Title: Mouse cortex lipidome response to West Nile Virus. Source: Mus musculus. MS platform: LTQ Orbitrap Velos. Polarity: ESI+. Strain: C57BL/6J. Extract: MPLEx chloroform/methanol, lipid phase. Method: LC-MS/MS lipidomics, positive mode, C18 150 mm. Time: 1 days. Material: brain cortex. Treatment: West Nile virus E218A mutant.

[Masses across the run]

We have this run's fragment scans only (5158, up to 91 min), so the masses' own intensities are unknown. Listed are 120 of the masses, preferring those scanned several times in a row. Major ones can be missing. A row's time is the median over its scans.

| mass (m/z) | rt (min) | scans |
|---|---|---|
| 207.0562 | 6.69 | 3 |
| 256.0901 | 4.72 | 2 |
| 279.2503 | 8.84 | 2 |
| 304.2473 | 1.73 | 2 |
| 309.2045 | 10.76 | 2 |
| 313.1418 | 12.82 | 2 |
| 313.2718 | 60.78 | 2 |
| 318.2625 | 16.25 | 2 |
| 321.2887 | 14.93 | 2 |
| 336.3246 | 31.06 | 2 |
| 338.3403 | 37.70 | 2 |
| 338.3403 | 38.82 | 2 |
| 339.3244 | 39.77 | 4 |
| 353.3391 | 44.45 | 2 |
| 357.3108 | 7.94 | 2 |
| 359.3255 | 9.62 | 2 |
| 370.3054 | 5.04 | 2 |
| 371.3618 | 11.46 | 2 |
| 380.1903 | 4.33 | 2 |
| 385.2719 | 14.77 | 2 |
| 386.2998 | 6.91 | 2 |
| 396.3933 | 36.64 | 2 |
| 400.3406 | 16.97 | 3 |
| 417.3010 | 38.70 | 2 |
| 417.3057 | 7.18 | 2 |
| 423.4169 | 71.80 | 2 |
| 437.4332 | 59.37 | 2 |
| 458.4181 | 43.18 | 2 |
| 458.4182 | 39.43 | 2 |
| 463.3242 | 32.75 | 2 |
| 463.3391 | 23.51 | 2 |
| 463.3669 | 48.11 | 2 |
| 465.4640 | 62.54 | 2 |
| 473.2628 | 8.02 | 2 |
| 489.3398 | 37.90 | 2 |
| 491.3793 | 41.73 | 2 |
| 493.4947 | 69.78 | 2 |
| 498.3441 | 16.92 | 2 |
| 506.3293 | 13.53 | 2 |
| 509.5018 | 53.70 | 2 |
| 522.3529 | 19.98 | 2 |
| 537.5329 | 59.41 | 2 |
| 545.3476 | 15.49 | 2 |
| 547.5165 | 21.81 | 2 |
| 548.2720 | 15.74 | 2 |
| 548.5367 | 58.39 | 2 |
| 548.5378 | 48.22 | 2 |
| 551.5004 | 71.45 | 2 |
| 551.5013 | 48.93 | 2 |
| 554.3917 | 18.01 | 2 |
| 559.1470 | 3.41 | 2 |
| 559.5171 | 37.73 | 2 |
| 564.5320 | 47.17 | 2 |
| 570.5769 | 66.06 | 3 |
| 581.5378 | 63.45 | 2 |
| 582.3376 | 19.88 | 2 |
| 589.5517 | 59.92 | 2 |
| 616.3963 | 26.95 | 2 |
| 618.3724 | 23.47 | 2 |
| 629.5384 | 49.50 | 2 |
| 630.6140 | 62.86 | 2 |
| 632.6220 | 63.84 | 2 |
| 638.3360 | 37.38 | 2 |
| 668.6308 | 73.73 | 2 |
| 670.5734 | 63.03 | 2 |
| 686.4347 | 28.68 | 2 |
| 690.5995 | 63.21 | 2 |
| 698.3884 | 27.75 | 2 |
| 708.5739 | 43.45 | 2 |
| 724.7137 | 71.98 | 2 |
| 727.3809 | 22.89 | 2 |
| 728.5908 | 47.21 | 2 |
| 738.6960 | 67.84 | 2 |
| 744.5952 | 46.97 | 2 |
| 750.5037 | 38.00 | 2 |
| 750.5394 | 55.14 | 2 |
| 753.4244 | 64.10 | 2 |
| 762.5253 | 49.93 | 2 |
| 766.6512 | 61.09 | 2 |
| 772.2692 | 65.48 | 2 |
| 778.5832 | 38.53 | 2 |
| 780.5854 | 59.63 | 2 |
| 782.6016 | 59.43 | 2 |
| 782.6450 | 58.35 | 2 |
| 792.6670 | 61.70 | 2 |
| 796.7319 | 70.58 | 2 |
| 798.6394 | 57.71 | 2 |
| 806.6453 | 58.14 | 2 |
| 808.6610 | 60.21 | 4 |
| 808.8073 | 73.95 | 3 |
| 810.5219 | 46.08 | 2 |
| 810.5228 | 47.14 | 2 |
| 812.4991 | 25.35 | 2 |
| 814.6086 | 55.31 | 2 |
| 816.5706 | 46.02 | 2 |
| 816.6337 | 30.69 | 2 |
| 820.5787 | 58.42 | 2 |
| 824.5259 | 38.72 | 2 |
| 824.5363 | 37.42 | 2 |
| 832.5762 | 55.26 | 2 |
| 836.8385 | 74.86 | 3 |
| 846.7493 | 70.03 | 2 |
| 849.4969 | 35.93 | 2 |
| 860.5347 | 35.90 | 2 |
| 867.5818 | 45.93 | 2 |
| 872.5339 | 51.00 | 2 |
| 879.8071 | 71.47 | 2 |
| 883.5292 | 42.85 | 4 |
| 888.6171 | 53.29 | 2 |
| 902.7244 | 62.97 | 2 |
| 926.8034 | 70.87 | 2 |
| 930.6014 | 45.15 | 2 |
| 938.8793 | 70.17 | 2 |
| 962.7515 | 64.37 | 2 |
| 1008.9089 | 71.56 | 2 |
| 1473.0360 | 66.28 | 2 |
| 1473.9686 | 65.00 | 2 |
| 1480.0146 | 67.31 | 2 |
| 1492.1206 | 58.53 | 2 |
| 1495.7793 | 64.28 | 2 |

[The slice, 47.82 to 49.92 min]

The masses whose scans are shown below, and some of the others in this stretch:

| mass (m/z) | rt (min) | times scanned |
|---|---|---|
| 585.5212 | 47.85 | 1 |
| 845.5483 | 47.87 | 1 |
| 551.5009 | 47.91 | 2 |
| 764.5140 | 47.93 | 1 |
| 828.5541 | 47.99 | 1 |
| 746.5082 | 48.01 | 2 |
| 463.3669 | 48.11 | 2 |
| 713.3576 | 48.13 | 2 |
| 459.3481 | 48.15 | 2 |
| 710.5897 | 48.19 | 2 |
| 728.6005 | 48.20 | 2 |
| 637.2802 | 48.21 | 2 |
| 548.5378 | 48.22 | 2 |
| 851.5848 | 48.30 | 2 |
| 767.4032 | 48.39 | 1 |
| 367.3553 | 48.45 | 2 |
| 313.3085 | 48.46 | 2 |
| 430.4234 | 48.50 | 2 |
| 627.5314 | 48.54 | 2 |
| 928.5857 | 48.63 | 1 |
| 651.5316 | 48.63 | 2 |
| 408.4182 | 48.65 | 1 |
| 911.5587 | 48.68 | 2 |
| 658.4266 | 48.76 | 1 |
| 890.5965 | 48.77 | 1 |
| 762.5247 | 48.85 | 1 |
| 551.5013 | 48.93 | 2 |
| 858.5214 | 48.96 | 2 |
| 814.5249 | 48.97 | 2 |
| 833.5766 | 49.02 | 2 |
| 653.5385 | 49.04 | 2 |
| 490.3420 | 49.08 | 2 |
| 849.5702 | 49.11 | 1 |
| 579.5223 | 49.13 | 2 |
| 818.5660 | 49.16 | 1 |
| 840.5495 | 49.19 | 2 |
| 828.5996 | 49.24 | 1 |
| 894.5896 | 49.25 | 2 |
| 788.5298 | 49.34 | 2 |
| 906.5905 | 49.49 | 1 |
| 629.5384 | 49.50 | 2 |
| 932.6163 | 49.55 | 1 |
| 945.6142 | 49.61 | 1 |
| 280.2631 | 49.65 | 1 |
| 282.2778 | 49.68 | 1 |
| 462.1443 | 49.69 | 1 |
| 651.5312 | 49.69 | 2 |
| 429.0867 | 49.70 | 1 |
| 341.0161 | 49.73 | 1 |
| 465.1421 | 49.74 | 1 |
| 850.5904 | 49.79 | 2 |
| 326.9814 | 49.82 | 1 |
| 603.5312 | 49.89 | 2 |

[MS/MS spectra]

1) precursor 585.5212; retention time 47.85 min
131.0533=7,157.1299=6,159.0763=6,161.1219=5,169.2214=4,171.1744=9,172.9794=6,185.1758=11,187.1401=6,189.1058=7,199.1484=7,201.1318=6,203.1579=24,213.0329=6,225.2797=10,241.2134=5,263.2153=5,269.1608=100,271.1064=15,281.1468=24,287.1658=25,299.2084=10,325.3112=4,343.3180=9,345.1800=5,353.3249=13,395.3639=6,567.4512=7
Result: Fragments with one fitting formula: 171.1744 C11H23O+, 159.0763 C6H11N2O3+.

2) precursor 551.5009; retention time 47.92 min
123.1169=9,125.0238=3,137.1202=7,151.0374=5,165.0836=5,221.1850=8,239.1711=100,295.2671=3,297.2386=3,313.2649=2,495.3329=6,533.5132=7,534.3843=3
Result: Composition C35H67O4+; not identified further. This scan alone may not settle the call.

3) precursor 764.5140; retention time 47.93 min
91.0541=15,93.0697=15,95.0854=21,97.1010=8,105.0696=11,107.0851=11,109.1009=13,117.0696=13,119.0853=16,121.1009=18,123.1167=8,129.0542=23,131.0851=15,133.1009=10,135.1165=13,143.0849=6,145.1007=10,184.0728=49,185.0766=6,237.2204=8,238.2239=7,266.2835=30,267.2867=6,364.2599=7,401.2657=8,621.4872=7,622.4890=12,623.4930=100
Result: Fragments with one fitting formula: 145.1007 C11H13+, 143.0849 C11H11+, 135.1165 C10H15+, 133.1009 C10H13+, 131.0851 C10H11+, 123.1167 C9H15+, 121.1009 C9H13+, 119.0853 C9H11+, 117.0696 C9H9+, 109.1009 C8H13+, 107.0851 C8H11+, 105.0696 C8H9+, 97.1010 C7H13+, 95.0854 C7H11+, 93.0697 C7H9+, 91.0541 C7H7+.

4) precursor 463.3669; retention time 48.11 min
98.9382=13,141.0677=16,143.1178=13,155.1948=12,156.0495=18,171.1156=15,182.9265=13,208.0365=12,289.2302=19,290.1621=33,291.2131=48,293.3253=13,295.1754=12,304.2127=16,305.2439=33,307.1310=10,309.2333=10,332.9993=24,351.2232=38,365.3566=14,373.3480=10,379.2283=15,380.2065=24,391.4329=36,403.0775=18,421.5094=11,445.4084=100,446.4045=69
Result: Fragments with one fitting formula: 171.1156 C13H15+, 143.1178 C7H15N2O+.

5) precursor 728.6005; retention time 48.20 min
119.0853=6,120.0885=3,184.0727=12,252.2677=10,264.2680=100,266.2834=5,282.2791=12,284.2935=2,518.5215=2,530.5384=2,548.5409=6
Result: Level 3: HexCer 18:1;O2/18:0 | C42H81NO8 | [M+H]+. Double-bond positions are not determined.
Peaks:
119.0853: C9H11+
252.2677: C17H34N+
264.2680: C18H34N+
266.2834: C18H36N+
282.2791: C18H36NO+
548.5409: C36H70NO2+ (loss of C6H12O6)

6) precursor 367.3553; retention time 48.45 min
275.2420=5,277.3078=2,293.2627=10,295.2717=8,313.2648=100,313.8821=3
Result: Likely formula C24H46O2 ([M+H]+, ion C24H47O2+). Much of the strong signal is not assigned to this ion.

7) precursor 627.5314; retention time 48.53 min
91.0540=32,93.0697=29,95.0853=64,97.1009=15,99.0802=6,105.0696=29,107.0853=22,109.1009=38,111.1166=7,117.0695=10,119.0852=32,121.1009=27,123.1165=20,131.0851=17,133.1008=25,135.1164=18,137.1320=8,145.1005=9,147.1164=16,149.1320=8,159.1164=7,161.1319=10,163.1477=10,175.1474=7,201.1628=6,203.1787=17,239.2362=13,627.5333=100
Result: Likely formula C41H72O5 ([M+H-H2O]+, ion C41H71O4+). Class: Glycerolipids.
Peaks:
91.0540: C7H7+
93.0697: C7H9+
95.0853: C7H11+
97.1009: C7H13+
99.0802: C6H11O+
105.0696: C8H9+
107.0853: C8H11+
109.1009: C8H13+
111.1166: C8H15+
117.0695: C9H9+
119.0852: C9H11+
121.1009: C9H13+
123.1165: C9H15+
131.0851: C10H11+
133.1008: C10H13+
135.1164: C10H15+
137.1320: C10H17+
145.1005: C11H13+
147.1164: C11H15+
149.1320: C11H17+
159.1164: C12H15+
161.1319: C12H17+
163.1477: C12H19+
175.1474: C13H19+
201.1628: C15H21+
203.1787: C15H23+
239.2362: C16H31O+
627.5333: precursor

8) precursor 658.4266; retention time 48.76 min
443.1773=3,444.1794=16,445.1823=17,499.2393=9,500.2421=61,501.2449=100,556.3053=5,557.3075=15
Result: Candidate ion formulas, none certain: C38H60NO8+ 0.36.

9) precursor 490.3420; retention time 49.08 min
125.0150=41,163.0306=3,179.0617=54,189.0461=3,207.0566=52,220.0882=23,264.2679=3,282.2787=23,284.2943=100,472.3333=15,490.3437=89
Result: Candidate ion formulas, none certain: C29H49NO3P+ 0.87; C30H49ClNO2+ 0.13. Top candidate: [M+H]+ of C29H48NO3P. Precursor loses H2O to 472.3333.

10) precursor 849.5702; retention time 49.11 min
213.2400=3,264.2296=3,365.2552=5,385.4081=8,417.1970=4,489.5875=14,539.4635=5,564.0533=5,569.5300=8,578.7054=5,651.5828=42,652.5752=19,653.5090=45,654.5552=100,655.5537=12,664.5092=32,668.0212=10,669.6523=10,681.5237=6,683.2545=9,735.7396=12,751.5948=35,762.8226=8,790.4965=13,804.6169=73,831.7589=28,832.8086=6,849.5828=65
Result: Precursor loses C3H9N to 790.4965, H3PO4 to 751.5948.

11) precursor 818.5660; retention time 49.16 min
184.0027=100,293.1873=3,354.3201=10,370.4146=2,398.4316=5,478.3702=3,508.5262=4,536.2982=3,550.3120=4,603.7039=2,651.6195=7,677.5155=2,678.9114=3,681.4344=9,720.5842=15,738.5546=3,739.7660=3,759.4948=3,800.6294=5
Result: Likely formula C47H80NO8P ([M+H]+, ion C47H81NO8P+). This scan alone may not settle the call.

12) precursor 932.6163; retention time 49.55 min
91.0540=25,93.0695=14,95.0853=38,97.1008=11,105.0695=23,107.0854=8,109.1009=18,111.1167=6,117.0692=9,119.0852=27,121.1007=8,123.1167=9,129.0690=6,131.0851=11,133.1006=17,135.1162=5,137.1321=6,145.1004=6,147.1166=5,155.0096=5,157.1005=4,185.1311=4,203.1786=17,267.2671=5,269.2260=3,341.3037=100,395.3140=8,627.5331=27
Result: Fragments with one fitting formula: 147.1166 C11H15+, 145.1004 C11H13+, 137.1321 C10H17+, 133.1006 C10H13+, 131.0851 C10H11+, 129.0690 C10H9+, 123.1167 C9H15+, 121.1007 C9H13+, 119.0852 C9H11+, 117.0692 C9H9+, 111.1167 C8H15+, 109.1009 C8H13+, 107.0854 C8H11+, 105.0695 C8H9+, 97.1008 C7H13+, 95.0853 C7H11+, 93.0695 C7H9+, 91.0540 C7H7+.

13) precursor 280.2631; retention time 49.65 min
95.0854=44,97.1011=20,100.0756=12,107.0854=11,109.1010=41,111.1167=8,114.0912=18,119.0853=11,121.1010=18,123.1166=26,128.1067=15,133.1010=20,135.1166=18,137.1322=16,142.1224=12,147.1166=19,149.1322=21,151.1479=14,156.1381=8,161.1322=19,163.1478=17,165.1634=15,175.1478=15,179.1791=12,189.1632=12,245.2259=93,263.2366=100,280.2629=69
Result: Likely formula C18H33NO ([M+H]+, ion C18H34NO+).
Peaks:
95.0854: C7H11+ (loss of C11H23NO)
97.1011: C7H13+ (loss of C11H21NO)
100.0756: C5H10NO+ (loss of C13H24)
107.0854: C8H11+ (loss of C10H23NO)
109.1010: C8H13+ (loss of C10H21NO)
111.1167: C8H15+ (loss of C10H19NO)
114.0912: C6H12NO+ (loss of C12H22)
119.0853: C9H11+
121.1010: C9H13+ (loss of C9H21NO)
123.1166: C9H15+ (loss of C9H19NO)
128.1067: C7H14NO+ (loss of C11H20)
133.1010: C10H13+
135.1166: C10H15+ (loss of C8H19NO)
137.1322: C10H17+ (loss of C8H17NO)
142.1224: C8H16NO+ (loss of C10H18)
147.1166: C11H15+
149.1322: C11H17+ (loss of C7H17NO)
151.1479: C11H19+ (loss of C7H15NO)
156.1381: C9H18NO+ (loss of C9H16)
163.1478: C12H19+ (loss of C6H15NO)
165.1634: C12H21+ (loss of C6H13NO)
179.1791: C13H23+ (loss of C5H11NO)
245.2259: C18H29+ (loss of H2O + NH3)
263.2366: C18H31O+ (loss of NH3)
280.2629: precursor

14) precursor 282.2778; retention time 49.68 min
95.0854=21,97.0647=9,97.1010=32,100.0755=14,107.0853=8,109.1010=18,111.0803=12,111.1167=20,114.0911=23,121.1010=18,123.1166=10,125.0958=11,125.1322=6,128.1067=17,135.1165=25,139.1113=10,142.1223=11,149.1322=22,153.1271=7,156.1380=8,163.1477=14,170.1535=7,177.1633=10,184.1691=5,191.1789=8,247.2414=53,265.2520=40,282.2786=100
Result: A weak lead: FA 18:1 amide, C18H35NO, [M+H]+.
Peaks:
95.0854: C7H11+ (loss of C11H25NO)
97.0647: C6H9O+ (loss of C12H27N)
97.1010: C7H13+ (loss of C11H23NO)
100.0755: C5H10NO+ (loss of C13H26)
107.0853: C8H11+
109.1010: C8H13+ (loss of C10H23NO)
111.0803: C7H11O+ (loss of C11H25N)
111.1167: C8H15+ (loss of C10H21NO)
114.0911: C6H12NO+ (loss of C12H24)
121.1010: C9H13+
123.1166: C9H15+ (loss of C9H21NO)
125.0958: C8H13O+ (loss of C10H23N)
125.1322: C9H17+ (loss of C9H19NO)
128.1067: C7H14NO+ (loss of C11H22)
135.1165: C10H15+
139.1113: C9H15O+ (loss of C9H21N)
142.1223: C8H16NO+ (loss of C10H20)
149.1322: C11H17+
153.1271: C10H17O+ (loss of C8H19N)
156.1380: C9H18NO+ (loss of C9H18)
170.1535: C10H20NO+ (loss of C8H16)
184.1691: C11H22NO+ (loss of C7H14)
247.2414: C18H31+ (loss of H2O + NH3)
265.2520: C18H33O+ (loss of NH3)
282.2786: precursor

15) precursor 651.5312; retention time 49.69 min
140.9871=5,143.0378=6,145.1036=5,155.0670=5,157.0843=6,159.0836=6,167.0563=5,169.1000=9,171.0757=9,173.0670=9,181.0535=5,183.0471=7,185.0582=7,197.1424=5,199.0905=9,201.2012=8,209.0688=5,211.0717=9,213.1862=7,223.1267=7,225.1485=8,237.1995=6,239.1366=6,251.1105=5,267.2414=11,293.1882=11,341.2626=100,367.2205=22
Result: Composition C43H71O4+; not identified further. This scan alone may not settle the call. Much of the strong signal is not assigned to this ion.

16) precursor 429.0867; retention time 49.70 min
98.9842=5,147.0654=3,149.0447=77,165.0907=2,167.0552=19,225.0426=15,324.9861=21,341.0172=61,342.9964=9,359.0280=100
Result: Likely siloxane background ion.

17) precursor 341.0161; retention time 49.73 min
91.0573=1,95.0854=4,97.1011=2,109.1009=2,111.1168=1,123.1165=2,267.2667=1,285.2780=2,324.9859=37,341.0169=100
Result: Candidate ion formulas, none certain: C10H15O9P2+ 0.24. Fragments with one fitting formula: 109.1009 C8H13+, 97.1011 C7H13+, 95.0854 C7H11+.

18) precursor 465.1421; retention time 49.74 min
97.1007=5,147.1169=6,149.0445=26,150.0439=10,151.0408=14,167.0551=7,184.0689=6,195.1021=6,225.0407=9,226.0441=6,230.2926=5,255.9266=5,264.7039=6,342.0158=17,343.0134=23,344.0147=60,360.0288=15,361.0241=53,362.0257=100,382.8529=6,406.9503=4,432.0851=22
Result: Fragments with one fitting formula: 147.1169 C11H15+, 97.1007 C7H13+.

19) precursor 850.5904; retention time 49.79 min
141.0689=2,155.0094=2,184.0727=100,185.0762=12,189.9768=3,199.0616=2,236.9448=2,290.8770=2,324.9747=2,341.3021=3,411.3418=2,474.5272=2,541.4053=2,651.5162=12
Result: Likely formula C48H84NO9P ([M+H]+, ion C48H85NO9P+). Class: Glycerophospholipids.
Peaks:
184.0727: C5H15NO4P+

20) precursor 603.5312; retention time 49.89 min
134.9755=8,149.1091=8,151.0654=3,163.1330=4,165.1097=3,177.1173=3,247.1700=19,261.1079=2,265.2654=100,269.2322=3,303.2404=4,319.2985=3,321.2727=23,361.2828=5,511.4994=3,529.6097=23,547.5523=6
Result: Composition C39H71O4+; not identified further. This scan alone may not settle the call.

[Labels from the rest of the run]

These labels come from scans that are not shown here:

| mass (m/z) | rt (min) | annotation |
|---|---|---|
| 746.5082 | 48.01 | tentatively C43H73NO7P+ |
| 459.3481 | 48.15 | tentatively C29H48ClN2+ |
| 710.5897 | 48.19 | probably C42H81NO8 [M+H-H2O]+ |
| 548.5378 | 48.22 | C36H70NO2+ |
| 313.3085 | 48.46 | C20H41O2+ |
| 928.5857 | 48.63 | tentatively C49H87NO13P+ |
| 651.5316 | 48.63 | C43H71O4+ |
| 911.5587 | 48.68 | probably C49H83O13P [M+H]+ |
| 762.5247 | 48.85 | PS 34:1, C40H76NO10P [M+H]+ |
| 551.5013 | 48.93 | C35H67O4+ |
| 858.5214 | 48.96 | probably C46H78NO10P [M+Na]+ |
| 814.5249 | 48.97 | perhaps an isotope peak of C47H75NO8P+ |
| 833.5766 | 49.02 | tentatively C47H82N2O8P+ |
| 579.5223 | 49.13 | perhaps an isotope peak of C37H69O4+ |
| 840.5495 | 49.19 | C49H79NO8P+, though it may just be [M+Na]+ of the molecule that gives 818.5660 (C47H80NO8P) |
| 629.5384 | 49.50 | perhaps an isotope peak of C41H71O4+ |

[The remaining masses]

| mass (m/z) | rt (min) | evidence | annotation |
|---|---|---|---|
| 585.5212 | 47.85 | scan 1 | unknown |
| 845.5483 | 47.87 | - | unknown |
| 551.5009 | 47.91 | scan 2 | probably C35H67O4+ |
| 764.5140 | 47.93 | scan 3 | unknown |
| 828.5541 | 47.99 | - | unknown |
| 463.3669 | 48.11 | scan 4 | unknown |
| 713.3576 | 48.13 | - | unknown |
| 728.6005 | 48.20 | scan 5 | HexCer 18:1;O2/18:0, C42H81NO8 [M+H]+ |
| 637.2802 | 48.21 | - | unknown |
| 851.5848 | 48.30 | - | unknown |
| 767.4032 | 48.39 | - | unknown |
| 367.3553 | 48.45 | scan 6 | probably C24H46O2 [M+H]+ (the spectrum may be mixed) |
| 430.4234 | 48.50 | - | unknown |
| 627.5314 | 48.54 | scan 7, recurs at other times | probably C41H72O5 [M+H-H2O]+ (perhaps background, or a peak's tail) |
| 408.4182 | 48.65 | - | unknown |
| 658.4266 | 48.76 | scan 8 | unknown |
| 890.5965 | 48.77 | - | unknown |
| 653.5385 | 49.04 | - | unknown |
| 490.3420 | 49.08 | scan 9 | unknown |
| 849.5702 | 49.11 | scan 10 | unknown |
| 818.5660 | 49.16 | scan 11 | probably C47H80NO8P [M+H]+ |
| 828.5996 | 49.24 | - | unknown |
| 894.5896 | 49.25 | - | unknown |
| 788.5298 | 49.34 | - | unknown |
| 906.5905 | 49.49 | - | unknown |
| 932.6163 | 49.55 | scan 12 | unknown |
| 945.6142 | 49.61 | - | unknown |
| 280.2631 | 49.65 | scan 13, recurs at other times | probably C18H33NO [M+H]+ (perhaps background, or a peak's tail) |
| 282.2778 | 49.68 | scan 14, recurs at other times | tentatively FA 18:1 amide, C18H35NO [M+H]+, usually a lab contaminant (perhaps background, or a peak's tail) |
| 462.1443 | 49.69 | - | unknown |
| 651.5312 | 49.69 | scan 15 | probably C43H71O4+ (the spectrum may be mixed) |
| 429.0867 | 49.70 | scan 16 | probably a siloxane background ion |
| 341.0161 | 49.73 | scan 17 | unknown |
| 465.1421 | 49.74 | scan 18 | unknown |
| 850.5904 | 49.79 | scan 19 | probably C48H84NO9P [M+H]+ |
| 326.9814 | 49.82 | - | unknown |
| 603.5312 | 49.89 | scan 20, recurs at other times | probably C39H71O4+ (perhaps background, or a peak's tail) |